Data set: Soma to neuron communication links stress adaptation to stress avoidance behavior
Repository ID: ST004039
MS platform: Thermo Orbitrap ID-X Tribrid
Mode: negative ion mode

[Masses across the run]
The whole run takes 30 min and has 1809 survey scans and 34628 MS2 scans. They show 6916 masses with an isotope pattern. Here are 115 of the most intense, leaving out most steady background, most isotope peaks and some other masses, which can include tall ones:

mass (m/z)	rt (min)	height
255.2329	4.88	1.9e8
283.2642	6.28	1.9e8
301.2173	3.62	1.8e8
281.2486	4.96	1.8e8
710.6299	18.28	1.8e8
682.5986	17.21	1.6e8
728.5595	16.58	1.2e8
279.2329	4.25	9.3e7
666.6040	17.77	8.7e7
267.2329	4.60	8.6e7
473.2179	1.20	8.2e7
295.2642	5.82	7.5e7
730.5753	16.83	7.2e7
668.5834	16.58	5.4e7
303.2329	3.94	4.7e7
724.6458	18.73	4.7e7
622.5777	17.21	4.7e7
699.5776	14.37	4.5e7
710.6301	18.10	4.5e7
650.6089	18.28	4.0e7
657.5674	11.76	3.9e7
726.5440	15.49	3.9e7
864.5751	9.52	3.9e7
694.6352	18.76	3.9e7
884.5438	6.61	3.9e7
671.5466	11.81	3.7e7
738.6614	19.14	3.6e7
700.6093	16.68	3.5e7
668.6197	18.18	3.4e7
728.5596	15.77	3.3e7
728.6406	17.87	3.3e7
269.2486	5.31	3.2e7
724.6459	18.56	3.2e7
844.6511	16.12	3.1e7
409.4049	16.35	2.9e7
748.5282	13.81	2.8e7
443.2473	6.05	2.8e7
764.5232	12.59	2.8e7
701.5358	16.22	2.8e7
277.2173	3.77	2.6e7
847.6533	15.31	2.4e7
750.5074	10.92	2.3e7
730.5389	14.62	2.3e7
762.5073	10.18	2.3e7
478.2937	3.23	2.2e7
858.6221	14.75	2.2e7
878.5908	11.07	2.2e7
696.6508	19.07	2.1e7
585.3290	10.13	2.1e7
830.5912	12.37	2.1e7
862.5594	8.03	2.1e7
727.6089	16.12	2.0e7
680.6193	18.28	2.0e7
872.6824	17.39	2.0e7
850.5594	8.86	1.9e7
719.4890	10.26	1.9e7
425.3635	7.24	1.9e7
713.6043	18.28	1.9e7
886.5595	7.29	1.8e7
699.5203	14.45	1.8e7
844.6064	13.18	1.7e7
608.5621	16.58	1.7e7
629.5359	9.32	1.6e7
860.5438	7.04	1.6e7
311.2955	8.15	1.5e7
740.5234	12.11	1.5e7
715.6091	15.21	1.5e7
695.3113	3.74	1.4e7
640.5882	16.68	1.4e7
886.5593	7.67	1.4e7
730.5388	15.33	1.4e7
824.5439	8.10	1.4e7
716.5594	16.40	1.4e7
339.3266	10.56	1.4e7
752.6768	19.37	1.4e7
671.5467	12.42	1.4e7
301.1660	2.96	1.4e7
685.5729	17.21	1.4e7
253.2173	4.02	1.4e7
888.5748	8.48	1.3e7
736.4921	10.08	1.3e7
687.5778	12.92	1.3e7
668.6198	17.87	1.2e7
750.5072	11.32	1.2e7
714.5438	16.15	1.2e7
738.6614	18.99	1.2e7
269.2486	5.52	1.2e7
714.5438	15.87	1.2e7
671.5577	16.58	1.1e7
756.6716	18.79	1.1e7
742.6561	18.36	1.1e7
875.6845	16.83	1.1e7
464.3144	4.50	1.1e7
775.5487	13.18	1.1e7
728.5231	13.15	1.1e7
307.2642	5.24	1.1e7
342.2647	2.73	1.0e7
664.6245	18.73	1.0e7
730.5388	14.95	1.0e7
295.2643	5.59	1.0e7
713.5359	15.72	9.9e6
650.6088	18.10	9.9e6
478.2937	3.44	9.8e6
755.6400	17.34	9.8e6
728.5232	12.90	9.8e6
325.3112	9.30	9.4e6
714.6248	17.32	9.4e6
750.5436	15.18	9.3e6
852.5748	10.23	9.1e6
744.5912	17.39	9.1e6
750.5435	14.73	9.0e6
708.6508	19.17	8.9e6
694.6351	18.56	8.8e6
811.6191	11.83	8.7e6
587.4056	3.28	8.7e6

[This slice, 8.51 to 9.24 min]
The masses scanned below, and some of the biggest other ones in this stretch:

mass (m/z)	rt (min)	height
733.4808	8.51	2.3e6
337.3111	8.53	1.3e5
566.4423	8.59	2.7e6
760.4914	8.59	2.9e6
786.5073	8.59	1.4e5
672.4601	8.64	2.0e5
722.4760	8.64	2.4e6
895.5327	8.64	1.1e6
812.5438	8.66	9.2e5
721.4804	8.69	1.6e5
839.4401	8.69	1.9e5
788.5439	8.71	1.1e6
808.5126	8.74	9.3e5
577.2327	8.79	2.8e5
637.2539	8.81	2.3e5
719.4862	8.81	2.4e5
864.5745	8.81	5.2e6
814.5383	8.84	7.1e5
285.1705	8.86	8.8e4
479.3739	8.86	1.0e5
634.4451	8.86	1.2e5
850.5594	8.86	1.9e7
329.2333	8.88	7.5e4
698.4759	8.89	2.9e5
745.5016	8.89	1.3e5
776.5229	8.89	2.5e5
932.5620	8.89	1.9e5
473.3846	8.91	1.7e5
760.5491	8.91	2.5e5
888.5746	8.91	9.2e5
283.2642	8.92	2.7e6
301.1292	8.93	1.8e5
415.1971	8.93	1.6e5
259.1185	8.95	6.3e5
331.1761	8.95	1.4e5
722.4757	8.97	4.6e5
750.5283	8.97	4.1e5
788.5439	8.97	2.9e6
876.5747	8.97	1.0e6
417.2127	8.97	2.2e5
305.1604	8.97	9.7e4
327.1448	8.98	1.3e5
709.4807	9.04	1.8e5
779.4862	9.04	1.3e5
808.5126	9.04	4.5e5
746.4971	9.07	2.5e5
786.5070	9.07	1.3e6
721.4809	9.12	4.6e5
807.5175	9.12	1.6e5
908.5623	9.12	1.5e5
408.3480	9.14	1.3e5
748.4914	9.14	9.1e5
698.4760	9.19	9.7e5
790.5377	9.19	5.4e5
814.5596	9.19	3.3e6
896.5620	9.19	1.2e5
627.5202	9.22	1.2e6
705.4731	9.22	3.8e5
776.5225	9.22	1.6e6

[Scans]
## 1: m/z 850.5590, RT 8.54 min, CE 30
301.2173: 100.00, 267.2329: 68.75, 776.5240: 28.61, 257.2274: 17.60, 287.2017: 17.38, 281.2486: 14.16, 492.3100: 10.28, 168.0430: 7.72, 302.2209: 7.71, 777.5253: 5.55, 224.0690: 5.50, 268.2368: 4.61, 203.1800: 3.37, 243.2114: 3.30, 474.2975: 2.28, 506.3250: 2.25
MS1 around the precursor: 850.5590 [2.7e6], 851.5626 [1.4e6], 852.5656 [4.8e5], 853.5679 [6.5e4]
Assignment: [M+CH3COO]- of PC 17:1_20:5, C45H78NO8P (rule-based lipid annotation).
Peak assignments: 168.0430 C4H11NO4P- | 224.0690 C7H15NO5P- | 257.2274 C19H29- | 267.2329 C17H31O2- | 281.2486 C18H33O2- | 287.2017 C19H27O2- | 301.2173 C20H29O2- | 492.3100 C24H47NO7P- | 776.5240 C44H75NO8P- (C3H6O2 lost)

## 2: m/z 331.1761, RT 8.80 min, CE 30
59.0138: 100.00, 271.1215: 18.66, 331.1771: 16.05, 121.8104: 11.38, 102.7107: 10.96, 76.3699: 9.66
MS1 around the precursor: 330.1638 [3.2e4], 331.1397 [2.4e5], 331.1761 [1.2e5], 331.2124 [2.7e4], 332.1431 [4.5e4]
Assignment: Composition C16H27O7-; not identified further. This scan alone may not settle the call. The spectrum may be mixed.
Peak assignments: 59.0138 C2H3O2- | 331.1771 C16H27O7- precursor

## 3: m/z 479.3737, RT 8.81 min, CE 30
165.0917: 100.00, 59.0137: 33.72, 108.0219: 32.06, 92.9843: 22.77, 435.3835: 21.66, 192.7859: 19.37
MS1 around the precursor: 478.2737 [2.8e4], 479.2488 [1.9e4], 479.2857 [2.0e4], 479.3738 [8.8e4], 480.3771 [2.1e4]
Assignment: Ion C29H51O5-, likely [M-H]- of C29H52O5; structure open.
Peak assignments: 59.0137 C2H3O2- | 108.0219 C6H4O2-• | 165.0917 C10H13O2- | 435.3835 C28H51O3- (CO2 lost)

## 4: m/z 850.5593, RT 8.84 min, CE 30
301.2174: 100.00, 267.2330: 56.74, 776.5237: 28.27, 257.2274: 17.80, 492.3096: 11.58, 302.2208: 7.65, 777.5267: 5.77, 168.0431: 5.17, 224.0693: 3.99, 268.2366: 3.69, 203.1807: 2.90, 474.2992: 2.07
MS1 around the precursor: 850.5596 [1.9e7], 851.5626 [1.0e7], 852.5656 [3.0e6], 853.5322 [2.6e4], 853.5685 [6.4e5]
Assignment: The fragments point to phosphatidylcholine: PC 17:1_20:5, C45H78NO8P, [M+CH3COO]-.
Peak assignments: 168.0431 C4H11NO4P- | 257.2274 C19H29- | 267.2330 C17H31O2- | 301.2174 C20H29O2- | 492.3096 C24H47NO7P- | 776.5237 C44H75NO8P- (C3H6O2 lost)

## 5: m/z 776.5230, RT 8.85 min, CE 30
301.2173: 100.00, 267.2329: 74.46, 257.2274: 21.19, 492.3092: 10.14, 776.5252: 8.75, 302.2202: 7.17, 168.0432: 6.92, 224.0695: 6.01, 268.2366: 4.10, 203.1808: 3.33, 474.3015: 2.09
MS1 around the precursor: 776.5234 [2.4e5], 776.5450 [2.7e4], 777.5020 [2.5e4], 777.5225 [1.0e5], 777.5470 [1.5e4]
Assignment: Ion C44H75NO8P-, likely [M-H]- of C44H76NO8P; structure open. Class: Glycerophospholipids.
Peak assignments: 168.0432 C4H11NO4P- | 224.0695 C7H15NO5P- | 257.2274 C19H29- | 267.2329 C17H31O2- | 301.2173 C20H29O2- | 492.3092 C24H47NO7P- | 776.5252 C44H75NO8P- precursor
Chance of each structure for C44H76NO8P [M-H]-: CCC=CCC=CCC=CCC=CCC=CCCCC(=O)OC(COC(=O)CCCCCCCC=CCCCCCCC)COP(=O)(O)OCCN(C)C (in silico) 13% | CCC=CCC=CCC=CCC=CCC=CCCCC(=O)OCC(COP(=O)(O)OCCN(C)C)OC(=O)CCCCCCCC=CCCCCCCC (in silico) 3% | something else 84%

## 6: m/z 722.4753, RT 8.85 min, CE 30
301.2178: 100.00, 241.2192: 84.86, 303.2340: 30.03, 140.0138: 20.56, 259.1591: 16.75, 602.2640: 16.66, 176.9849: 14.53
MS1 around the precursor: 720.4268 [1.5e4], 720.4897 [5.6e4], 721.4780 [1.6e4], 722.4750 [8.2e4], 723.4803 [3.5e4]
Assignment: Best ion formula, uncertain: C40H69NO8P-.
Peak assignments: 301.2178 C20H29O2- | 303.2340 C20H31O2-

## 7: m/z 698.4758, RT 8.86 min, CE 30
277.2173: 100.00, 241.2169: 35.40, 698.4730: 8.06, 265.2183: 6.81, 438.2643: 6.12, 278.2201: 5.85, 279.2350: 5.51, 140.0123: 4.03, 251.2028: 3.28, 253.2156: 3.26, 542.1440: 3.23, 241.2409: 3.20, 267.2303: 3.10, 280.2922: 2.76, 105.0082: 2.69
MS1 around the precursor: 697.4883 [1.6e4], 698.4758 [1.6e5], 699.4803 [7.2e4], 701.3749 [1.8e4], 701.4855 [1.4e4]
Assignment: phosphatidylethanolamine; PE 15:0_18:3; C38H70NO8P; [M-H]-.
Peak assignments: 140.0123 C2H7NO4P- | 241.2169 C15H29O2- | 265.2183 C17H29O2- | 277.2173 C18H29O2- | 698.4730 C38H69NO8P- precursor

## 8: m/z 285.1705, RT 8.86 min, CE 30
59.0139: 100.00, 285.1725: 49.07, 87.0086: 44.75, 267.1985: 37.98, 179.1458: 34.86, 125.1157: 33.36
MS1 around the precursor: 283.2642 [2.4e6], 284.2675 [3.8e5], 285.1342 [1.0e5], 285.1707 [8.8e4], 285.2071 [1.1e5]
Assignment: Composition C15H25O5-; not identified further.
Peak assignments: 59.0139 C2H3O2- | 87.0086 C3H3O3- (C12H22O2 lost) | 285.1725 C15H25O5- precursor

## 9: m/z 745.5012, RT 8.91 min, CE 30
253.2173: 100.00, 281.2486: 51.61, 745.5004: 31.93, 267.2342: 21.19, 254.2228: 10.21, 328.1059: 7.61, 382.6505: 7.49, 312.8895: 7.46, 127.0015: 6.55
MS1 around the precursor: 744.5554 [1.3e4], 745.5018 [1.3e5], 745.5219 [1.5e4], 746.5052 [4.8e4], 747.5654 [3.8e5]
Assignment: Ion C40H74O10P-, likely [M-H]- of C40H75O10P; structure open. Class: Glycerophospholipids.
Peak assignments: 253.2173 C16H29O2- | 281.2486 C18H33O2- | 745.5004 C40H74O10P- precursor

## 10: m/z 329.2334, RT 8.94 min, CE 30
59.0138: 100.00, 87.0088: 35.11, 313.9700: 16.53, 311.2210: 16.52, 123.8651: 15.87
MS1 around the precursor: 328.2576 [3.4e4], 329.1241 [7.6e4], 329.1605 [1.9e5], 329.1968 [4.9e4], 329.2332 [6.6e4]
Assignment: Composition C18H33O5-; not identified further.
Peak assignments: 59.0138 C2H3O2- | 87.0088 C3H3O3-

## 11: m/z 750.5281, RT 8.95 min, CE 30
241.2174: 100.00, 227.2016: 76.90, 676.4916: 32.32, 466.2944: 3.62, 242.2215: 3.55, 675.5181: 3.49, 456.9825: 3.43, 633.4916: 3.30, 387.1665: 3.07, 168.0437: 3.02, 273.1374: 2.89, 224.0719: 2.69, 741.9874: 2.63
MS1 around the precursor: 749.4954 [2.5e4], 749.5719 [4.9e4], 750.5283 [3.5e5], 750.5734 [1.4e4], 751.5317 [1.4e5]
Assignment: Lipid: PC 14:0_15:0 (C37H74NO8P, [M+CH3COO]-). Branching and the place of the chain on the backbone are not determined.
Peak assignments: 227.2016 C14H27O2- | 241.2174 C15H29O2- | 676.4916 C36H71NO8P- (C3H6O2 lost)

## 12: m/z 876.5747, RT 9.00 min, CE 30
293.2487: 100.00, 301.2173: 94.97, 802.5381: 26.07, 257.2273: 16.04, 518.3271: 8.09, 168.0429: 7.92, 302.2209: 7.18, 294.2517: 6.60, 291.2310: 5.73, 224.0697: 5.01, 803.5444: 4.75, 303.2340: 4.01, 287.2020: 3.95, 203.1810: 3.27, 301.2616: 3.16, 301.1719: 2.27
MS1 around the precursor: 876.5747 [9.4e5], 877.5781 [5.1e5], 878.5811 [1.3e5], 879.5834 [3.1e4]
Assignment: phosphatidylcholine; PC 19:2_20:5; C47H80NO8P; [M+CH3COO]-. Double-bond positions are not determined.
Peak assignments: 168.0429 C4H11NO4P- | 224.0697 C7H15NO5P- | 257.2273 C19H29- | 293.2487 C19H33O2- | 301.2173 C20H29O2- | 303.2340 C20H31O2- | 802.5381 C46H77NO8P- (C3H6O2 lost)

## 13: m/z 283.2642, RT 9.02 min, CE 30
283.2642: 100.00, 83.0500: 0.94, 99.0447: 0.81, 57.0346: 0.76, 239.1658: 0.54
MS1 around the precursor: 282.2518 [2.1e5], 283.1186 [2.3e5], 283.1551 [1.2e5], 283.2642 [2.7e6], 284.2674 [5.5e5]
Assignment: Composition C18H35O2-; not identified further. Possibly formed in the source.
Peak assignments: 57.0346 C3H5O- | 83.0500 C5H7O- | 99.0447 C5H7O2- (C13H28 lost) | 283.2642 C18H35O2- precursor

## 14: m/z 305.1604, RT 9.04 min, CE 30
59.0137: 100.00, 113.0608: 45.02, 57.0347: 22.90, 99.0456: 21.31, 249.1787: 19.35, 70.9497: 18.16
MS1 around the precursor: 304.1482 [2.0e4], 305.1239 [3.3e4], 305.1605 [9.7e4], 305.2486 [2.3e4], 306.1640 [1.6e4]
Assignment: Best ion formula, uncertain: C14H25O7-.
Peak assignments: 57.0347 C3H5O- | 59.0137 C2H3O2- | 99.0456 C5H7O2- | 113.0608 C6H9O2- (C8H16O5 lost)

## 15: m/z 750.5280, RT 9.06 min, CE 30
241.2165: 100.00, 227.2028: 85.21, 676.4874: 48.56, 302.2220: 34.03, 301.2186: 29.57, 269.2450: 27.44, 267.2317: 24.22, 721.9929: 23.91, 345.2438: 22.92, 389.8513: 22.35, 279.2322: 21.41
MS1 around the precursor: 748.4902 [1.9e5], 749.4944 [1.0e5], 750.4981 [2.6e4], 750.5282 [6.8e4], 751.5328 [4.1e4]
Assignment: Probably PC 30:0, C38H76NO8P, as [M+HCOO]-.

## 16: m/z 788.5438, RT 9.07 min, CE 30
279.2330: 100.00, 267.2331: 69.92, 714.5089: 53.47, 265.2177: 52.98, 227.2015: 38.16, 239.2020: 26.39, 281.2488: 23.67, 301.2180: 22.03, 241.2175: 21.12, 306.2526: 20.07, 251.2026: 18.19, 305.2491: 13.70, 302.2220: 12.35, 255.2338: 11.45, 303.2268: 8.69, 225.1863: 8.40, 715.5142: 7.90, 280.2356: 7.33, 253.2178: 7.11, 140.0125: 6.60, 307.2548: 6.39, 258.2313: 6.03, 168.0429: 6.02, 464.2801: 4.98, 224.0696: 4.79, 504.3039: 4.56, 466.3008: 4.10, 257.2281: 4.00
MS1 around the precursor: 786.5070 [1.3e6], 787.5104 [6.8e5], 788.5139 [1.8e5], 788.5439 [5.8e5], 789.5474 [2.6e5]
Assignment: [M+CH3COO]- of PC 32:2, C40H76NO8P (rule-based lipid annotation).
Peak assignments: 140.0125 C2H7NO4P- | 168.0429 C4H11NO4P- | 224.0696 C7H15NO5P- | 225.1863 C14H25O2- | 227.2015 C14H27O2- | 239.2020 C15H27O2- | 241.2175 C15H29O2- | 251.2026 C16H27O2- | 253.2178 C16H29O2- | 255.2338 C16H31O2- | 257.2281 C19H29- | 265.2177 C17H29O2- | 267.2331 C17H31O2- | 279.2330 C18H31O2- | 281.2488 C18H33O2- | 301.2180 C20H29O2- | 305.2491 C20H33O2- | 714.5089 C39H73NO8P- (C3H6O2 lost)

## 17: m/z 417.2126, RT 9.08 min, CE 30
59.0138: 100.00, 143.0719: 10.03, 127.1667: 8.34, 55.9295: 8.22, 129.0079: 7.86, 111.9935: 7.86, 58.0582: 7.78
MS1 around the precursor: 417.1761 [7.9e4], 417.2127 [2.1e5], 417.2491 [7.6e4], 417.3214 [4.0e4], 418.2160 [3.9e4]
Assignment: Best ion formula, uncertain: C20H33O9-. The spectrum may be mixed.
Peak assignments: 59.0138 C2H3O2- | 143.0719 C7H11O3-

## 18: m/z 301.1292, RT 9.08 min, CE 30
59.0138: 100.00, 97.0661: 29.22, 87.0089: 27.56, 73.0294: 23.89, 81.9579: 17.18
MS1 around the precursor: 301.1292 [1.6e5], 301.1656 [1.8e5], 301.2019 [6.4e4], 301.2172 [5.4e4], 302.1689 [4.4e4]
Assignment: Best ion formula, uncertain: C14H21O7-. The spectrum may be mixed.
Peak assignments: 59.0138 C2H3O2- | 73.0294 C3H5O2- | 87.0089 C3H3O3- | 97.0661 C6H9O-

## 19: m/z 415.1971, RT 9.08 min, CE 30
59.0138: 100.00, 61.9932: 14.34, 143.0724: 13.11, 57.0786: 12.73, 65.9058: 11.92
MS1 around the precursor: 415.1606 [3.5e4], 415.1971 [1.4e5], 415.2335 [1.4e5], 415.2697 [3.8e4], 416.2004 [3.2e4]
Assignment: Composition C20H31O9-; not identified further. This scan alone may not settle the call. The spectrum may be mixed.
Peak assignments: 59.0138 C2H3O2- | 143.0724 C7H11O3-

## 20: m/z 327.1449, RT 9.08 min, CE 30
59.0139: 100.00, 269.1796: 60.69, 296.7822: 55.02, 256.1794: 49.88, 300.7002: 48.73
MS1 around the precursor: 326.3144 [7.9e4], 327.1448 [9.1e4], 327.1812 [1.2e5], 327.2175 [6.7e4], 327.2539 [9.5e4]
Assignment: Best ion formula, uncertain: C16H23O7-. This scan alone may not settle the call. The spectrum may be mixed.

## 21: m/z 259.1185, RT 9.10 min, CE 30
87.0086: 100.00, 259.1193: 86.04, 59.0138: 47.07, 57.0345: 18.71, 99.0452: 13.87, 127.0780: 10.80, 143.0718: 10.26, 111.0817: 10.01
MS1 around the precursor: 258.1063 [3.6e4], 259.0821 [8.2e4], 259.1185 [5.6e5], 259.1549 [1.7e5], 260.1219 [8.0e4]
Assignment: Composition C12H19O6-; not identified further.
Peak assignments: 57.0345 C3H5O- | 59.0138 C2H3O2- | 87.0086 C3H3O3- (C9H16O3 lost) | 99.0452 C5H7O2- (C7H12O4 lost) | 111.0817 C7H11O- (C5H8O5 lost) | 143.0718 C7H11O3- (C5H8O3 lost) | 259.1193 C12H19O6- precursor

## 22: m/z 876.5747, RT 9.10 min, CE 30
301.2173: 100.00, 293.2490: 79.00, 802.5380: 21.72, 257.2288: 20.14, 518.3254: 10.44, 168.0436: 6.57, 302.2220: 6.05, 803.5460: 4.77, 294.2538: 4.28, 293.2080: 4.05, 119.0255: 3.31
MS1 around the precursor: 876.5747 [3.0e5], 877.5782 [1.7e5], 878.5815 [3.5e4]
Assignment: Fragments are those of a phosphatidylcholine. Mass fits PC 19:2_20:5, C47H80NO8P, as [M+CH3COO]-.
Peak assignments: 168.0436 C4H11NO4P- | 293.2490 C19H33O2- | 301.2173 C20H29O2- | 518.3254 C26H49NO7P- | 802.5380 C46H77NO8P- (C3H6O2 lost)

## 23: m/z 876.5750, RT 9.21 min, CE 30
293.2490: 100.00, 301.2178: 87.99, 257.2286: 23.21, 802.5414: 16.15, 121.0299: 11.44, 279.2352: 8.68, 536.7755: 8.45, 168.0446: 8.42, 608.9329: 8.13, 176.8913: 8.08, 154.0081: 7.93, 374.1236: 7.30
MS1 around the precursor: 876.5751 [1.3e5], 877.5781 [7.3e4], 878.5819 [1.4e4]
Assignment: Level 3: PC 19:2_20:5 | C47H80NO8P | [M+CH3COO]-. Double-bond positions are not determined.
Peak assignments: 121.0299 C7H5O2- | 168.0446 C11H6NO- | 293.2490 C19H33O2- | 301.2178 C20H29O2- | 374.1236 C19H20NO7- | 802.5414 C46H77NO8P- (C3H6O2 lost)

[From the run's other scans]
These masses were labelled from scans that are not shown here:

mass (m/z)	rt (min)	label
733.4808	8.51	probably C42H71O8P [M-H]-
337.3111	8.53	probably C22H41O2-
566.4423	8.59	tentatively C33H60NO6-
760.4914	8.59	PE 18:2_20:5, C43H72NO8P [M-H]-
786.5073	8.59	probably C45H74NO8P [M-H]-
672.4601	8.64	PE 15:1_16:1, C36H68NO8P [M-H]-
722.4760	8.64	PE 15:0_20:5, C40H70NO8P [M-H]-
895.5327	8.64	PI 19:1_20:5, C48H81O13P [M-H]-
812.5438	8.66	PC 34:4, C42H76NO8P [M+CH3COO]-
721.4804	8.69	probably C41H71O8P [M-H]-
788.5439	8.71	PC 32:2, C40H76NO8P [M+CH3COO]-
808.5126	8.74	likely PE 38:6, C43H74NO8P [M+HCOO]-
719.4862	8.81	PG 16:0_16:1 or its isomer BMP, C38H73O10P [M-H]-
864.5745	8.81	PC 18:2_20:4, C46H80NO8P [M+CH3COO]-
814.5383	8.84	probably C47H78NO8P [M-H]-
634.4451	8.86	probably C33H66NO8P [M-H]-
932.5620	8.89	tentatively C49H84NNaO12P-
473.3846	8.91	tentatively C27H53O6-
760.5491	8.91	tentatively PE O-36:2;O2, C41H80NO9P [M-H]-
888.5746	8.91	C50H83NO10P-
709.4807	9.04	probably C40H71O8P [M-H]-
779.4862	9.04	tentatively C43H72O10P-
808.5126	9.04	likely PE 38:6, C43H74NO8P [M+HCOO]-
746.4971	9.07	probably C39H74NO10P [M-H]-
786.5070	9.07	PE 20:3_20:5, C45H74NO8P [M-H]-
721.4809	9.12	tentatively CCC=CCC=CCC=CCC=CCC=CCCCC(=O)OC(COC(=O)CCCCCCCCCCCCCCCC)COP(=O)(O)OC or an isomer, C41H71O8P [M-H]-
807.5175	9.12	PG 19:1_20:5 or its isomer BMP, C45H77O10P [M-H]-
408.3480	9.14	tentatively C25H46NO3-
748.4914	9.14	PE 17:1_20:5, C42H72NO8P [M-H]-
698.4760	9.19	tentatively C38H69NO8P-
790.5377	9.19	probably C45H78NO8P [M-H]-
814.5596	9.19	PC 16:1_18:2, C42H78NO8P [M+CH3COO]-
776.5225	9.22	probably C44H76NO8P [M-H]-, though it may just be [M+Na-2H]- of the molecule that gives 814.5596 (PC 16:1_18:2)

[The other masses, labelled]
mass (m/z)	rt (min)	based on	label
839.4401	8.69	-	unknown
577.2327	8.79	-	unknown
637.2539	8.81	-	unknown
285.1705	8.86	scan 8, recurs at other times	C15H25O5- (perhaps background, or a peak's tail)
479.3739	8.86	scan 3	probably C29H52O5 [M-H]-
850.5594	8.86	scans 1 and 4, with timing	PC 17:1_20:5, C45H78NO8P [M+CH3COO]-, though it may just be [M+HCOO]- of the molecule that gives 864.5745 (PC 18:2_20:4)
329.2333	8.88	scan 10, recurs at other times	C18H33O5- (perhaps background, or a peak's tail)
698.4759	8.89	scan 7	PE 15:0_18:3, C38H70NO8P [M-H]-
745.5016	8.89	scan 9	probably C40H75O10P [M-H]-
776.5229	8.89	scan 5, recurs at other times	probably C44H76NO8P [M-H]- (perhaps background, or a peak's tail)
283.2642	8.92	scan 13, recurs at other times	C18H35O2- (perhaps background, or a peak's tail)
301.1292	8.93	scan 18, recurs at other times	tentatively C14H21O7- (the spectrum may be mixed) (perhaps background, or a peak's tail)
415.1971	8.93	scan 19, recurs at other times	probably C20H31O9- (the spectrum may be mixed) (perhaps background, or a peak's tail)
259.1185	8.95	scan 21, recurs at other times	C12H19O6- (perhaps background, or a peak's tail)
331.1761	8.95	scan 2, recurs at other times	probably C16H27O7- (the spectrum may be mixed) (perhaps background, or a peak's tail)
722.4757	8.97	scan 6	tentatively C40H69NO8P-
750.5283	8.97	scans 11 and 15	PC 14:0_15:0, C37H74NO8P [M+CH3COO]-
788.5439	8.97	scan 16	PC 32:2, C40H76NO8P [M+CH3COO]-
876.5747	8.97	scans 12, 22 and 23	PC 19:2_20:5, C47H80NO8P [M+CH3COO]-
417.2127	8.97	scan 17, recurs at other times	tentatively C20H33O9- (the spectrum may be mixed) (perhaps background, or a peak's tail)
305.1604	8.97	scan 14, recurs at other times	tentatively C14H25O7- (perhaps background, or a peak's tail)
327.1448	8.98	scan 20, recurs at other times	tentatively C16H23O7- (the spectrum may be mixed) (perhaps background, or a peak's tail)
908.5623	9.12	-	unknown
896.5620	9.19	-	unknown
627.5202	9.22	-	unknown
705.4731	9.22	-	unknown